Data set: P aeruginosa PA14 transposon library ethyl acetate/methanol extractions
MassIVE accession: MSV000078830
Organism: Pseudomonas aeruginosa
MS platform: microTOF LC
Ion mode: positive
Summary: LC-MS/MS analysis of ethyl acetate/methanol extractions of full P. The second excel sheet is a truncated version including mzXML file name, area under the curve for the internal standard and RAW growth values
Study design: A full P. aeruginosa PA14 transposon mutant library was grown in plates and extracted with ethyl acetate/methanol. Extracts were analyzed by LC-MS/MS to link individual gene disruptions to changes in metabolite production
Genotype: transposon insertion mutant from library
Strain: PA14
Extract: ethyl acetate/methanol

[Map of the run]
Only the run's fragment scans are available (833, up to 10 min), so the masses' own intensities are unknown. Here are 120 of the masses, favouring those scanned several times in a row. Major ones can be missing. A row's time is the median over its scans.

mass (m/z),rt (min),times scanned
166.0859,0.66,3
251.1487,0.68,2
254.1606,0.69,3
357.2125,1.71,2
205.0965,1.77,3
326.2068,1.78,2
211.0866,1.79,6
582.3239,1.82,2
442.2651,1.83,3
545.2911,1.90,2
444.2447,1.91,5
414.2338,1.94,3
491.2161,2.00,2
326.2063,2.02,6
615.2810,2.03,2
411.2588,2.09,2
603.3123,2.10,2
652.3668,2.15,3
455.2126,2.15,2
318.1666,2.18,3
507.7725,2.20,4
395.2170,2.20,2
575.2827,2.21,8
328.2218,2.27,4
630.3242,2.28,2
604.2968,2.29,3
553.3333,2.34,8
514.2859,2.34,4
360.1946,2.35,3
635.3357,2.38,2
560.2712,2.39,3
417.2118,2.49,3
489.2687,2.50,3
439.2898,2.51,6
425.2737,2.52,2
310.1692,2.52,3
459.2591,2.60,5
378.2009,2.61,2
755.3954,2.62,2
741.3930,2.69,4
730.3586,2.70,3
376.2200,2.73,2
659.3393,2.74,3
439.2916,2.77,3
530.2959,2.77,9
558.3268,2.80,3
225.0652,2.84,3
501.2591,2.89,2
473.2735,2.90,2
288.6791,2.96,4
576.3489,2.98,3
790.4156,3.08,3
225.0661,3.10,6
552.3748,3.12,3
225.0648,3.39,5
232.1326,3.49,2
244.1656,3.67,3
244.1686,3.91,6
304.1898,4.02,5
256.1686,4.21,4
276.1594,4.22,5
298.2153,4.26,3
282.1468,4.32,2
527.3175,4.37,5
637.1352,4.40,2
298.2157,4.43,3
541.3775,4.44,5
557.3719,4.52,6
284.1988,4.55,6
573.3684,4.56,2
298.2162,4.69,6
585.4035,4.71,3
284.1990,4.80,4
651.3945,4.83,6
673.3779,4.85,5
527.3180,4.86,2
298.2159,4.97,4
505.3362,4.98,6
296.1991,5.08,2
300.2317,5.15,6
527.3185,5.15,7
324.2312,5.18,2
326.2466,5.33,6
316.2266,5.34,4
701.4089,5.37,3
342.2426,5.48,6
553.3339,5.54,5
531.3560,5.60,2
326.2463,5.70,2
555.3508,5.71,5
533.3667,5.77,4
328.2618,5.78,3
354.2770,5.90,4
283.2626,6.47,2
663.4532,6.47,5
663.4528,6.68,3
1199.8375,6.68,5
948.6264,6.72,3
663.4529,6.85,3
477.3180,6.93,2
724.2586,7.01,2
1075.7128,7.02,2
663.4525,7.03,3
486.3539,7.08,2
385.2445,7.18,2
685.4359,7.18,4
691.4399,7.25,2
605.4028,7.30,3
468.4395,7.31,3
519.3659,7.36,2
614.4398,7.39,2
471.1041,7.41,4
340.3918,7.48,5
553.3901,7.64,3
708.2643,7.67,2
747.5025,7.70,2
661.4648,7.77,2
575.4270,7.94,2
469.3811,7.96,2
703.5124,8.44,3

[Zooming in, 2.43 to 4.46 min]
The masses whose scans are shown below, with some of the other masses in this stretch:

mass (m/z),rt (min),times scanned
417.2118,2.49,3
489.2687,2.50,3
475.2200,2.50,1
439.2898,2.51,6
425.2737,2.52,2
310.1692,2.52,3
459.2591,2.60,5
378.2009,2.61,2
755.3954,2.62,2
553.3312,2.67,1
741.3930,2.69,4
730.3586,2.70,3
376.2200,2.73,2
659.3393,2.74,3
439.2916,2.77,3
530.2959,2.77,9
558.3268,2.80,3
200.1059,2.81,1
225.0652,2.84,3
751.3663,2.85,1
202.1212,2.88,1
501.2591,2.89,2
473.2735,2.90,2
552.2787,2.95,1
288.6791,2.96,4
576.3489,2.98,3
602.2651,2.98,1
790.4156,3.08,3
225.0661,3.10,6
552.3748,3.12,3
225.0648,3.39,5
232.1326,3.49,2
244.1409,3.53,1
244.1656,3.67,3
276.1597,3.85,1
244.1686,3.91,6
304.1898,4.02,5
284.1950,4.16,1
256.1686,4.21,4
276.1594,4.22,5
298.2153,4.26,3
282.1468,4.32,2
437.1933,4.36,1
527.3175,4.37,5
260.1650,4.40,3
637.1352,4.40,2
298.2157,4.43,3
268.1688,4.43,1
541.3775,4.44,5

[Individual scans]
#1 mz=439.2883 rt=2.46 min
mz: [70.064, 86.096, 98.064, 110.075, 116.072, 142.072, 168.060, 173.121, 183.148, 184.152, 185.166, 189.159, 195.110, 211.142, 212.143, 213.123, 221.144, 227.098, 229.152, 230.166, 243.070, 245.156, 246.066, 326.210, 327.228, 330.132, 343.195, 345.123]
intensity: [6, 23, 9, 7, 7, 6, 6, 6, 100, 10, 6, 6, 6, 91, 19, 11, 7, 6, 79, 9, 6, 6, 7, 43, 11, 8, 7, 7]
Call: Ion C22H39N4O5+, likely [M+H]+ of C22H38N4O5; structure open. This scan alone may not settle the call.
Fragment ions:
70.064 C4H8N+
86.096 C5H12N+
116.072 C5H10NO2+
168.060 C3H10N3O5+
183.148 C10H19N2O+
185.166 C10H21N2O+
189.159 C9H21N2O2+
213.123 C10H17N2O3+
230.166 C14H20N3+
243.070 C8H11N4O5+
245.156 C16H21O2+
327.228 C17H31N2O4+
343.195 C15H27N4O5+

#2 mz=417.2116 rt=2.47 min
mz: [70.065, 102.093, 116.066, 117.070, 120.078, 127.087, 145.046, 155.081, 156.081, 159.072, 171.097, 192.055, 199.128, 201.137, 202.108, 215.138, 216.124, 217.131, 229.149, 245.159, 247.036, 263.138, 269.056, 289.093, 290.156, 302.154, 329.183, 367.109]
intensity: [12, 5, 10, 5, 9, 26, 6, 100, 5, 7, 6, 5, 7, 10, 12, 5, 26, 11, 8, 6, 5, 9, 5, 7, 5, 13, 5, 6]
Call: Ion C21H29N4O5+, likely [M+H]+ of C21H28N4O5; structure open. This scan alone may not settle the call.
Fragment ions:
70.065 C4H8N+
127.087 C6H11N2O+
155.081 C7H11N2O2+
156.081 C11H10N+
201.137 C13H17N2+
202.108 C9H16NO4+
215.138 C10H19N2O3+
216.124 C10H18NO4+
245.159 C10H21N4O3+
247.036 C11H7N2O5+
289.093 C13H13N4O4+
290.156 C20H20NO+
Candidates for C21H28N4O5 [M+H]+, with the chance of each:
NC(Cc1ccccc1)C(=O)N1CCCC1C(=O)NCC(=O)N1CCCC1C(=O)O, p=8%
O=C(CNC(=O)C1CCCN1)NC(Cc1ccccc1)C(=O)N1CCCC1C(=O)O (in silico), p=4%
NCC(=O)N1CCCC1C(=O)NC(Cc1ccccc1)C(=O)N1CCCC1C(=O)O (in silico), p=3%
not listed, p=85%

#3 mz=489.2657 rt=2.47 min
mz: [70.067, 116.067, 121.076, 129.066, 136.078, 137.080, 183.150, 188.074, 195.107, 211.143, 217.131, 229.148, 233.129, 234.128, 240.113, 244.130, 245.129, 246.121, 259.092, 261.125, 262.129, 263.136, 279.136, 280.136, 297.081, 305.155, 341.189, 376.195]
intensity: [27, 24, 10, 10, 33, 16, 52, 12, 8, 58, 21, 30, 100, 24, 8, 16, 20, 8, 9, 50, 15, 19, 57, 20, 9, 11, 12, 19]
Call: Tentatively CC(C)CC(N)C(=O)N1CCCC1C(=O)NC(Cc1ccc(O)cc1)C(=O)N1CCCC1C(=O)O or a related isomer (C25H36N4O6, [M+H]+). Likely class: Polypeptides.
Fragment ions:
70.067 C4H8N+
121.076 C7H9N2+
129.066 C5H9N2O2+
183.150 C10H19N2O+
195.107 C5H15N4O4+
211.143 C11H19N2O2+
217.131 C8H17N4O3+
233.129 C13H17N2O2+
234.128 C17H16N+
240.113 C14H14N3O+
244.130 C10H18N3O4+
245.129 C14H17N2O2+
259.092 C10H15N2O6+
280.136 C18H18NO2+
297.081 C11H13N4O6+
376.195 C24H26NO3+
Candidates for C25H36N4O6 [M+H]+, with the chance of each:
CC(C)CC(N)C(=O)N1CCCC1C(=O)NC(Cc1ccc(O)cc1)C(=O)N1CCCC1C(=O)O, p=38%
CCC(C)C(N)C(=O)N1CCCC1C(=O)NC(Cc1ccc(O)cc1)C(=O)N1CCCC1C(=O)O (in silico), p=6%
not listed, p=56%

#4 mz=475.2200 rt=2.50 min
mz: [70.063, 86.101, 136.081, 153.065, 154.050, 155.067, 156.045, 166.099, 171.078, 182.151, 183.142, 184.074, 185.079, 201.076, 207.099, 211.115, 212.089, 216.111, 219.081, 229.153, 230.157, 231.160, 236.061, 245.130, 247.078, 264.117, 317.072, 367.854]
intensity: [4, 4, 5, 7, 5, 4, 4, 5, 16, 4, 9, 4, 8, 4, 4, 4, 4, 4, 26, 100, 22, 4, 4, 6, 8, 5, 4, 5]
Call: Ion C20H35N4O7S+, likely [M+H]+ of C20H34N4O7S; structure open.
Fragment ions:
153.065 C7H9N2O2+
154.050 C7H8NO3+
171.078 C7H11N2O3+
212.089 C5H14N3O6+
229.153 C11H21N2O3+
236.061 C8H14NO5S+
Candidates for C20H34N4O7S [M+H]+, with the chance of each:
CCC(C)C(NC(=O)C1CCCN1C(=O)C(CCSC)NC(=O)C(N)CC(=O)O)C(=O)O (in silico), p=10%
CSCCC(NC(=O)C(N)CC(=O)O)C(=O)N1CCCC1C(=O)NC(CC(C)C)C(=O)O (in silico), p=4%
not listed, p=86%

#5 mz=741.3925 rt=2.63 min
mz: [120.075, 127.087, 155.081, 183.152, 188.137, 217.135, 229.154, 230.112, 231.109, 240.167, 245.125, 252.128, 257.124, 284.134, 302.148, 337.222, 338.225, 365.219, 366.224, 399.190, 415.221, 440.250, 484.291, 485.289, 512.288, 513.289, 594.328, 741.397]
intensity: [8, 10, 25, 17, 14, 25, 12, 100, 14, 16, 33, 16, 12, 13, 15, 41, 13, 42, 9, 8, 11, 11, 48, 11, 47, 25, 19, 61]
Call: Tentatively CCC(C)C(NC(=O)C1CCCN1C(=O)CNC(=O)C1CCCN1C(=O)C(N)Cc1ccccc1)C(=O)N1CCCC1C(=O)NC(CC(N)=O)C(=O)O or a related isomer (C36H52N8O9, [M+H]+).
Fragment ions:
127.087 C6H11N2O+
217.135 C13H17N2O+
240.167 C7H22N5O4+
252.128 C7H18N5O5+
741.397 precursor

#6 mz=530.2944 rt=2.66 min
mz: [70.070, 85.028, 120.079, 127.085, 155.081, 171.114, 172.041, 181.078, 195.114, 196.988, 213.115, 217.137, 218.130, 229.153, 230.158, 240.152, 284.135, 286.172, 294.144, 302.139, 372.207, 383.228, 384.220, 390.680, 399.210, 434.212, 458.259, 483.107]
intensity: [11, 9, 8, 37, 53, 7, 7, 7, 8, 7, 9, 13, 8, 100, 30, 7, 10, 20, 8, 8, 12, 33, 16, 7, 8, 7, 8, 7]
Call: Ion C27H40N5O6+, likely [M+H]+ of C27H39N5O6; structure open. This scan alone may not settle the call.
Fragment ions:
85.028 C4H5O2+
120.079 C8H10N+
155.081 C7H11N2O2+
171.114 C8H15N2O2+
172.041 C10H6NO2+
181.078 C12H9N2+
195.114 C10H15N2O2+
229.153 C11H21N2O3+
240.152 C15H18N3+
284.135 C11H18N5O4+
286.172 C8H24N5O6+
302.139 C17H20NO4+
383.228 C18H31N4O5+
399.210 C26H27N2O2+
434.212 C25H28N3O4+
Candidates for C27H39N5O6 [M+H]+, with the chance of each:
CCC(C)C(NC(=O)C1CCCN1C(=O)CNC(=O)C1CCCN1C(=O)C(N)Cc1ccccc1)C(=O)O, p=26%
CC(C)CC(NC(=O)C1CCCN1C(=O)CNC(=O)C1CCCN1C(=O)C(N)Cc1ccccc1)C(=O)O (in silico), p=6%
CCC(C)C(NC(=O)C1CCCN1C(=O)C(Cc1ccccc1)NC(=O)C1CCCN1C(=O)CN)C(=O)O, p=3%
not listed, p=65%

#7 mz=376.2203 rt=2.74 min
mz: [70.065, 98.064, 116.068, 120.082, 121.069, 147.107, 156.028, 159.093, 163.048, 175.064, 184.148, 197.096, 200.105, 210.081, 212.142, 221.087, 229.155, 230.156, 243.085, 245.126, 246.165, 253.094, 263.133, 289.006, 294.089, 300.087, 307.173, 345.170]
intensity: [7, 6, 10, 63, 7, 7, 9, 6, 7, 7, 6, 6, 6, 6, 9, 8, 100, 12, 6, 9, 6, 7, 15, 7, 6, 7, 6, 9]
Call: Best ion formula, uncertain: C20H30N3O4+.
Fragment ions:
70.065 C4H8N+
120.082 C8H10N+
156.028 C6H6NO4+
159.093 C10H11N2+
163.048 C8H7N2O2+
197.096 C14H13O+
229.155 C11H21N2O3+
245.126 C14H17N2O2+
Candidates for C20H29N3O4 [M+H]+, with the chance of each:
Phe-Pro-Ile, CCC(C)C(NC(=O)C1CCCN1C(=O)C(N)Cc1ccccc1)C(=O)O, p=38%
CC(C)C(NC(=O)C1CCN(C(=O)C(N)Cc2ccccc2)CC1)C(=O)O, p=5%
not listed, p=57%

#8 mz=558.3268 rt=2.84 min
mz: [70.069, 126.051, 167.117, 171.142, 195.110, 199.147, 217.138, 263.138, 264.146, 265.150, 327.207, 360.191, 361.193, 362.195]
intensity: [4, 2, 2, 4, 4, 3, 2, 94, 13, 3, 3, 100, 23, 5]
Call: [M+H]+ of C29H43N5O6; probably CC(C)C(N)C(=O)NC(C(=O)N1CCCC1C(=O)N1CCCC1C(=O)NC(Cc1ccccc1)C(=O)O)C(C)C or a near isomer. Likely class: Polypeptides.
Fragment ions:
263.138 C14H19N2O3+

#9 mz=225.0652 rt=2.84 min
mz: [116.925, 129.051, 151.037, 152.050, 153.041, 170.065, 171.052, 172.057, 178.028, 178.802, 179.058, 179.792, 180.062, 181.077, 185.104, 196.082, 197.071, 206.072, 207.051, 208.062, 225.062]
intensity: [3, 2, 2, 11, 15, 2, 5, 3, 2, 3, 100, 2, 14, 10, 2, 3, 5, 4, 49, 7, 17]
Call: Best ion formula, uncertain: C13H9N2O2+. This scan alone may not settle the call.

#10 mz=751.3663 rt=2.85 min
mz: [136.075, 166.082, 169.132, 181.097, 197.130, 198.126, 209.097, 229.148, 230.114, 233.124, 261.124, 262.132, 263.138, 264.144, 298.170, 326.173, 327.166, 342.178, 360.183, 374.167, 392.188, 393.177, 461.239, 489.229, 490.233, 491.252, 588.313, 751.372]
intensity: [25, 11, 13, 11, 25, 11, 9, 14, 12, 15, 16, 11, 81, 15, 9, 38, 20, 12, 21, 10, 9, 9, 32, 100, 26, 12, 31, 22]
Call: Best ion formula, uncertain: C38H51N6O10+.
Fragment ions:
136.075 C8H10NO+
166.082 C4H12N3O4+
169.132 C9H17N2O+
181.097 C9H13N2O2+
230.114 C9H16N3O4+
233.124 C8H17N4O4+
298.170 C9H24N5O6+
751.372 precursor
Candidates for C38H50N6O10 [M+H]+, with the chance of each:
CC(C)C(NC(=O)C(N)Cc1ccc(O)cc1)C(=O)N1CCCC1C(=O)NC(CCC(=O)O)C(=O)N1CCCC1C(=O)NC(Cc1ccccc1)C(=O)O, p=38%
CC(C)C(NC(=O)C1CCCN1C(=O)C(N)Cc1ccc(O)cc1)C(=O)NC(CCC(=O)O)C(=O)N1CCCC1C(=O)NC(Cc1ccccc1)C(=O)O, p=6%
not listed, p=56%

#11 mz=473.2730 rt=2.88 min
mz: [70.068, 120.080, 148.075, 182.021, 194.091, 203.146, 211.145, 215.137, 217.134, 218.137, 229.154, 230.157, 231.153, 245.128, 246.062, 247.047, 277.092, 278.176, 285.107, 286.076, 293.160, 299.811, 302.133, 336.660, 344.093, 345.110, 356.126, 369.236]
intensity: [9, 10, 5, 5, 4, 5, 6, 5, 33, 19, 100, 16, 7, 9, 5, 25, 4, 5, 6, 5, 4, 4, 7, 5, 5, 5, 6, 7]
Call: Best ion formula, uncertain: C25H37N4O5+. This scan alone may not settle the call.
Fragment ions:
120.080 C8H10N+
148.075 C9H10NO+
194.091 C9H12N3O2+
211.145 C11H19N2O2+
215.137 C10H19N2O3+
217.134 C13H17N2O+
229.154 C11H21N2O3+
245.128 C14H17N2O2+
247.047 C10H7N4O4+
277.092 C12H13N4O4+
278.176 C16H24NO3+
293.160 C14H21N4O3+
369.236 C19H33N2O5+
Candidates for C25H36N4O5 [M+H]+, with the chance of each:
CCC(C)C(NC(=O)C1CCCN1C(=O)C(Cc1ccccc1)NC(=O)C1CCCN1)C(=O)O (in silico), p=12%
not listed, p=88%

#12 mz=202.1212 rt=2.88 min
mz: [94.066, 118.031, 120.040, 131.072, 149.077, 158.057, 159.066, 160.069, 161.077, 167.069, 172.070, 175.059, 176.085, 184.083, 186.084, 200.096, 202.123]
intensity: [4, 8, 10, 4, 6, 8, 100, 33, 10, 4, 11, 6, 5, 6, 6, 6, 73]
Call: Best ion formula, uncertain: C13H16NO+. Much of the strong signal is not assigned to this ion.

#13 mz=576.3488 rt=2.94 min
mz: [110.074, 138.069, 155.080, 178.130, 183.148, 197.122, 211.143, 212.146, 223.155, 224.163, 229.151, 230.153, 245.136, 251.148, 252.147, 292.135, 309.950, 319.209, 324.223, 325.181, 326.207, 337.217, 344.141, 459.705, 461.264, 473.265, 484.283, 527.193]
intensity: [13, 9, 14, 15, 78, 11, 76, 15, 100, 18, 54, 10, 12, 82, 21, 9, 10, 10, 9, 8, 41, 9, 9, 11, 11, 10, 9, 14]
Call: Best ion formula, uncertain: C28H46N7O6+. This scan alone may not settle the call.
Fragment ions:
178.130 C5H16N5O2+
183.148 C10H19N2O+
211.143 C11H19N2O2+
324.223 C12H30N5O5+
Candidates for C28H45N7O6 [M+H]+, with the chance of each:
CC(C)CC(NC(=O)C1CCCN1C(=O)C(CC(C)C)NC(=O)C(N)Cc1cnc[nH]1)C(=O)N1CCCC1C(=O)O, p=9%
CC(C)CC(N)C(=O)NC(Cc1cnc[nH]1)C(=O)N1CCCC1C(=O)NC(CC(C)C)C(=O)N1CCCC1C(=O)O (in silico), p=4%
CCC(C)C(NC(=O)C1CCCN1C(=O)C(NC(=O)C(N)Cc1cnc[nH]1)C(C)CC)C(=O)N1CCCC1C(=O)O (in silico), p=3%
not listed, p=84%

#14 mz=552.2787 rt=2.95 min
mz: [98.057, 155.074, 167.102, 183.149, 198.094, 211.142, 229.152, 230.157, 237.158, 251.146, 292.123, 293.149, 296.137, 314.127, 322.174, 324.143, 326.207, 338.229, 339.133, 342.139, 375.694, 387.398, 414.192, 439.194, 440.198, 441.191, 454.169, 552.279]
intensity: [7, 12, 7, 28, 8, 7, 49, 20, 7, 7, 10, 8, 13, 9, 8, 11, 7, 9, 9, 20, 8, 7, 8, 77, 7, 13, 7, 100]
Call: Ion C27H39N5NaO6+, likely [M+Na]+ of C27H39N5O6; structure open. Another ion of the same compound would help confirm this.
Fragment ions:
98.057 C3H9NNaO+
167.102 C5H15N2O4+
198.094 C5H13N5NaO2+
454.169 C20H25N5NaO6+
552.279 precursor

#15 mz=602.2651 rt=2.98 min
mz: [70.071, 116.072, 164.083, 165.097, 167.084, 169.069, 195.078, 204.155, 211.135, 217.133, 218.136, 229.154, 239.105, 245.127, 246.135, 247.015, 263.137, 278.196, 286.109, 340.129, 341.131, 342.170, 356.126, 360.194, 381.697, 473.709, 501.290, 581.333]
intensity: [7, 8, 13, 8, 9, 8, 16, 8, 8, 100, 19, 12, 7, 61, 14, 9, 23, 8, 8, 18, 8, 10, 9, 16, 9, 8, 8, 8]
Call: Ion C29H40N5O7S+, likely [M+H]+ of C29H39N5O7S; structure open. This scan alone may not settle the call.
Fragment ions:
116.072 C5H10NO2+
165.097 C4H13N4O3+
169.069 C9H13OS+
217.133 C13H17N2O+
229.154 C11H21N2O3+
Candidates for C29H39N5O7S [M+H]+, with the chance of each:
CSCCC(NC(=O)C1CCC(=O)N1)C(=O)N1CCCC1C(=O)NC(Cc1ccccc1)C(=O)N1CCCC1C(=O)O (in silico), p=18%
not listed, p=82%

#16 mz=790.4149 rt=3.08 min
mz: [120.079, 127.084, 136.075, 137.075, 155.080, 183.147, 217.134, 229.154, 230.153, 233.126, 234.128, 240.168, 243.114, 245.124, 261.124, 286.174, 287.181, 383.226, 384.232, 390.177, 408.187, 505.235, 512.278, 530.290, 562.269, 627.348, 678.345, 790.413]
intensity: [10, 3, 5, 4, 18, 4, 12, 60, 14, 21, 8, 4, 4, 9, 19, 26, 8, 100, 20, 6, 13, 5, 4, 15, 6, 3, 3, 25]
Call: [M+H]+ of C41H55N7O9; probably CCC(C)C(NC(=O)C1CCCN1C(=O)CNC(=O)C1CCCN1C(=O)C(Cc1ccccc1)NC(=O)C1CCCN1C(=O)C(N)Cc1ccc(O)cc1)C(=O)O or a near isomer.
Fragment ions:
136.075 C8H10NO+
155.080 C7H11N2O2+
217.134 C13H17N2O+
229.154 C11H21N2O3+
230.153 C15H20NO+
245.124 C9H17N4O4+
790.413 precursor

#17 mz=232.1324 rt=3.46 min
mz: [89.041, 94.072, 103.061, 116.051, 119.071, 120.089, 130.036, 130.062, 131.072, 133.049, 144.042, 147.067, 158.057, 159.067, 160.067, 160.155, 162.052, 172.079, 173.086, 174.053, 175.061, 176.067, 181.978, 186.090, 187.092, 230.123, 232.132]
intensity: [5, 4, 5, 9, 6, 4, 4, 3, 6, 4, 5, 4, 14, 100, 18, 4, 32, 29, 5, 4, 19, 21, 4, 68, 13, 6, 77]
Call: Tentatively 1-hydroxy-2-pentylquinolin-4-one, CCCCCc1cc(=O)c2ccccc2n1O (C14H17NO2, [M+H]+). Likely class: Quinolines and derivatives.
Fragment ions:
116.051 C8H6N+
186.090 C12H12NO+
232.132 precursor
Candidates for C14H17NO2 [M+H]+, with the chance of each:
1-hydroxy-2-pentylquinolin-4-one, CCCCCc1cc(=O)c2ccccc2n1O, p=57%
not listed, p=43%

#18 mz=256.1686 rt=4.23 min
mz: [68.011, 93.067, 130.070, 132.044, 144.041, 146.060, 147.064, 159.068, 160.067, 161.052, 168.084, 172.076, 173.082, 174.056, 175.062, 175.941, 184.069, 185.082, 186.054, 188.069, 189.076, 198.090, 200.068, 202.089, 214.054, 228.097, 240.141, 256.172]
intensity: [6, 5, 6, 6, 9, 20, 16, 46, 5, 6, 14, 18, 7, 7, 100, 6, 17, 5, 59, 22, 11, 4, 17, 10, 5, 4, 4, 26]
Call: Best ion formula, uncertain: C17H22NO+. This scan alone may not settle the call. Much of the strong signal is not assigned to this ion.

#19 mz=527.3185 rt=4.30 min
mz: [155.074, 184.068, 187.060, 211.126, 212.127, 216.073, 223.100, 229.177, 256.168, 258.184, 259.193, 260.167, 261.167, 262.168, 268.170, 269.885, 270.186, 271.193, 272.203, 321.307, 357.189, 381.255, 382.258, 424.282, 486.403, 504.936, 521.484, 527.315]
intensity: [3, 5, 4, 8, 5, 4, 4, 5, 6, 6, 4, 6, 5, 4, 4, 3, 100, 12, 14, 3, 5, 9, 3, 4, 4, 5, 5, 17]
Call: Best ion formula, uncertain: C26H48NaO9+. Much of the strong signal is not assigned to this ion.

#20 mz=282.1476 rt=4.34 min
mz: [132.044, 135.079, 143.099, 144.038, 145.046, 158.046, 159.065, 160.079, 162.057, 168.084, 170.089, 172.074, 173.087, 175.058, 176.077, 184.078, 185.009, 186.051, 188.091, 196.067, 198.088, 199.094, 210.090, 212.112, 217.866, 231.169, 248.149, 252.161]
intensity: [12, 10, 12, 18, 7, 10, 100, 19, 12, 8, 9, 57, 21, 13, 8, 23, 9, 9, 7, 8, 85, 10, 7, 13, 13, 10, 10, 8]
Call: Best ion formula, uncertain: C18H20NO2+. This scan alone may not settle the call. Much of the strong signal is not assigned to this ion.

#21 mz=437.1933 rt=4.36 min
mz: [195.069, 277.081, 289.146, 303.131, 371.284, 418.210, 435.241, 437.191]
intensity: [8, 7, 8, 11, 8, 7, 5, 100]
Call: Best ion formula, uncertain: C24H30NaO6+. Another ion of the same compound would help confirm this.

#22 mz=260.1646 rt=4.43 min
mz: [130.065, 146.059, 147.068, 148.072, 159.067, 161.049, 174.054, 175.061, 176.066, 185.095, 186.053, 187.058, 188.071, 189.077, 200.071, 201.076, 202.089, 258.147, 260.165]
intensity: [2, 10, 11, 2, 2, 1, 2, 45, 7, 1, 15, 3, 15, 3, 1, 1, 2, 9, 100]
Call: Ion C16H22NO2+, likely [M+H]+ of C16H21NO2; structure open.

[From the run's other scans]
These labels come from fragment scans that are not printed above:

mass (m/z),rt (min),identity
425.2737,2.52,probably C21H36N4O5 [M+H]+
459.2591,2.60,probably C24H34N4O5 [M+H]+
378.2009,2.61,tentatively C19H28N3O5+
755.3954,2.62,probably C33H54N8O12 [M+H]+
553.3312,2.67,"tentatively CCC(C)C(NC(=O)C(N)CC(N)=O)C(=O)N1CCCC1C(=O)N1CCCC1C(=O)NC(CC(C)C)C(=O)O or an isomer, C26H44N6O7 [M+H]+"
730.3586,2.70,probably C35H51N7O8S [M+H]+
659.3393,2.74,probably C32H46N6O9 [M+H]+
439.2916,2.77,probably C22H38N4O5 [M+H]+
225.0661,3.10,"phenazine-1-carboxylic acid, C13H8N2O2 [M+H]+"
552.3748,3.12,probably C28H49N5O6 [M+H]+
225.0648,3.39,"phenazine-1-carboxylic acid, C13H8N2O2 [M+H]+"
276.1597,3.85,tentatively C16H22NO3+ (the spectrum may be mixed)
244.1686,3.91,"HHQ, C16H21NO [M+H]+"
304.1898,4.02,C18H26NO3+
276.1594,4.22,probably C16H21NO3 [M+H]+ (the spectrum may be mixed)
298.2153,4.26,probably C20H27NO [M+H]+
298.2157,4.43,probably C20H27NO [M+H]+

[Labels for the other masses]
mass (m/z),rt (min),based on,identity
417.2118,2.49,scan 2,probably C21H28N4O5 [M+H]+
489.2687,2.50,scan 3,"tentatively CC(C)CC(N)C(=O)N1CCCC1C(=O)NC(Cc1ccc(O)cc1)C(=O)N1CCCC1C(=O)O or an isomer, C25H36N4O6 [M+H]+"
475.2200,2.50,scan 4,probably C20H34N4O7S [M+H]+
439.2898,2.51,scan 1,probably C22H38N4O5 [M+H]+
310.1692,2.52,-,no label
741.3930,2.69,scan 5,"tentatively CCC(C)C(NC(=O)C1CCCN1C(=O)CNC(=O)C1CCCN1C(=O)C(N)Cc1ccccc1)C(=O)N1CCCC1C(=O)NC(CC(N)=O)C(=O)O or an isomer, C36H52N8O9 [M+H]+"
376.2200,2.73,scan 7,tentatively C20H30N3O4+
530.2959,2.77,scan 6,probably C27H39N5O6 [M+H]+
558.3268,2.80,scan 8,"likely CC(C)C(N)C(=O)NC(C(=O)N1CCCC1C(=O)N1CCCC1C(=O)NC(Cc1ccccc1)C(=O)O)C(C)C or an isomer, C29H43N5O6 [M+H]+"
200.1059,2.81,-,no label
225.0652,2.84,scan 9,tentatively C13H9N2O2+
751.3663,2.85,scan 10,tentatively C38H51N6O10+
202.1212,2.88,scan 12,tentatively C13H16NO+ (the spectrum may be mixed)
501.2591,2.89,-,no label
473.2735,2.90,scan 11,tentatively C25H37N4O5+
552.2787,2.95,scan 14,probably C27H39N5O6 [M+Na]+
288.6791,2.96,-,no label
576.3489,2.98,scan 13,tentatively C28H46N7O6+
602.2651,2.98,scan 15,probably C29H39N5O7S [M+H]+
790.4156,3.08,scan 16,"likely CCC(C)C(NC(=O)C1CCCN1C(=O)CNC(=O)C1CCCN1C(=O)C(Cc1ccccc1)NC(=O)C1CCCN1C(=O)C(N)Cc1ccc(O)cc1)C(=O)O or an isomer, C41H55N7O9 [M+H]+"
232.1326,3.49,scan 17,"tentatively 1-hydroxy-2-pentylquinolin-4-one, C14H17NO2 [M+H]+"
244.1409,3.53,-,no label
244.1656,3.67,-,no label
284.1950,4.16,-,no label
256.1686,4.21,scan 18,tentatively C17H22NO+ (the spectrum may be mixed)
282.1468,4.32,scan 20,tentatively C18H20NO2+ (the spectrum may be mixed)
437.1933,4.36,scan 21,tentatively C24H30NaO6+
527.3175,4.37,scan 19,tentatively C26H48NaO9+ (the spectrum may be mixed)
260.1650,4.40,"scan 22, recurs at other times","probably C16H21NO2 [M+H]+ (perhaps background, or a peak's tail)"
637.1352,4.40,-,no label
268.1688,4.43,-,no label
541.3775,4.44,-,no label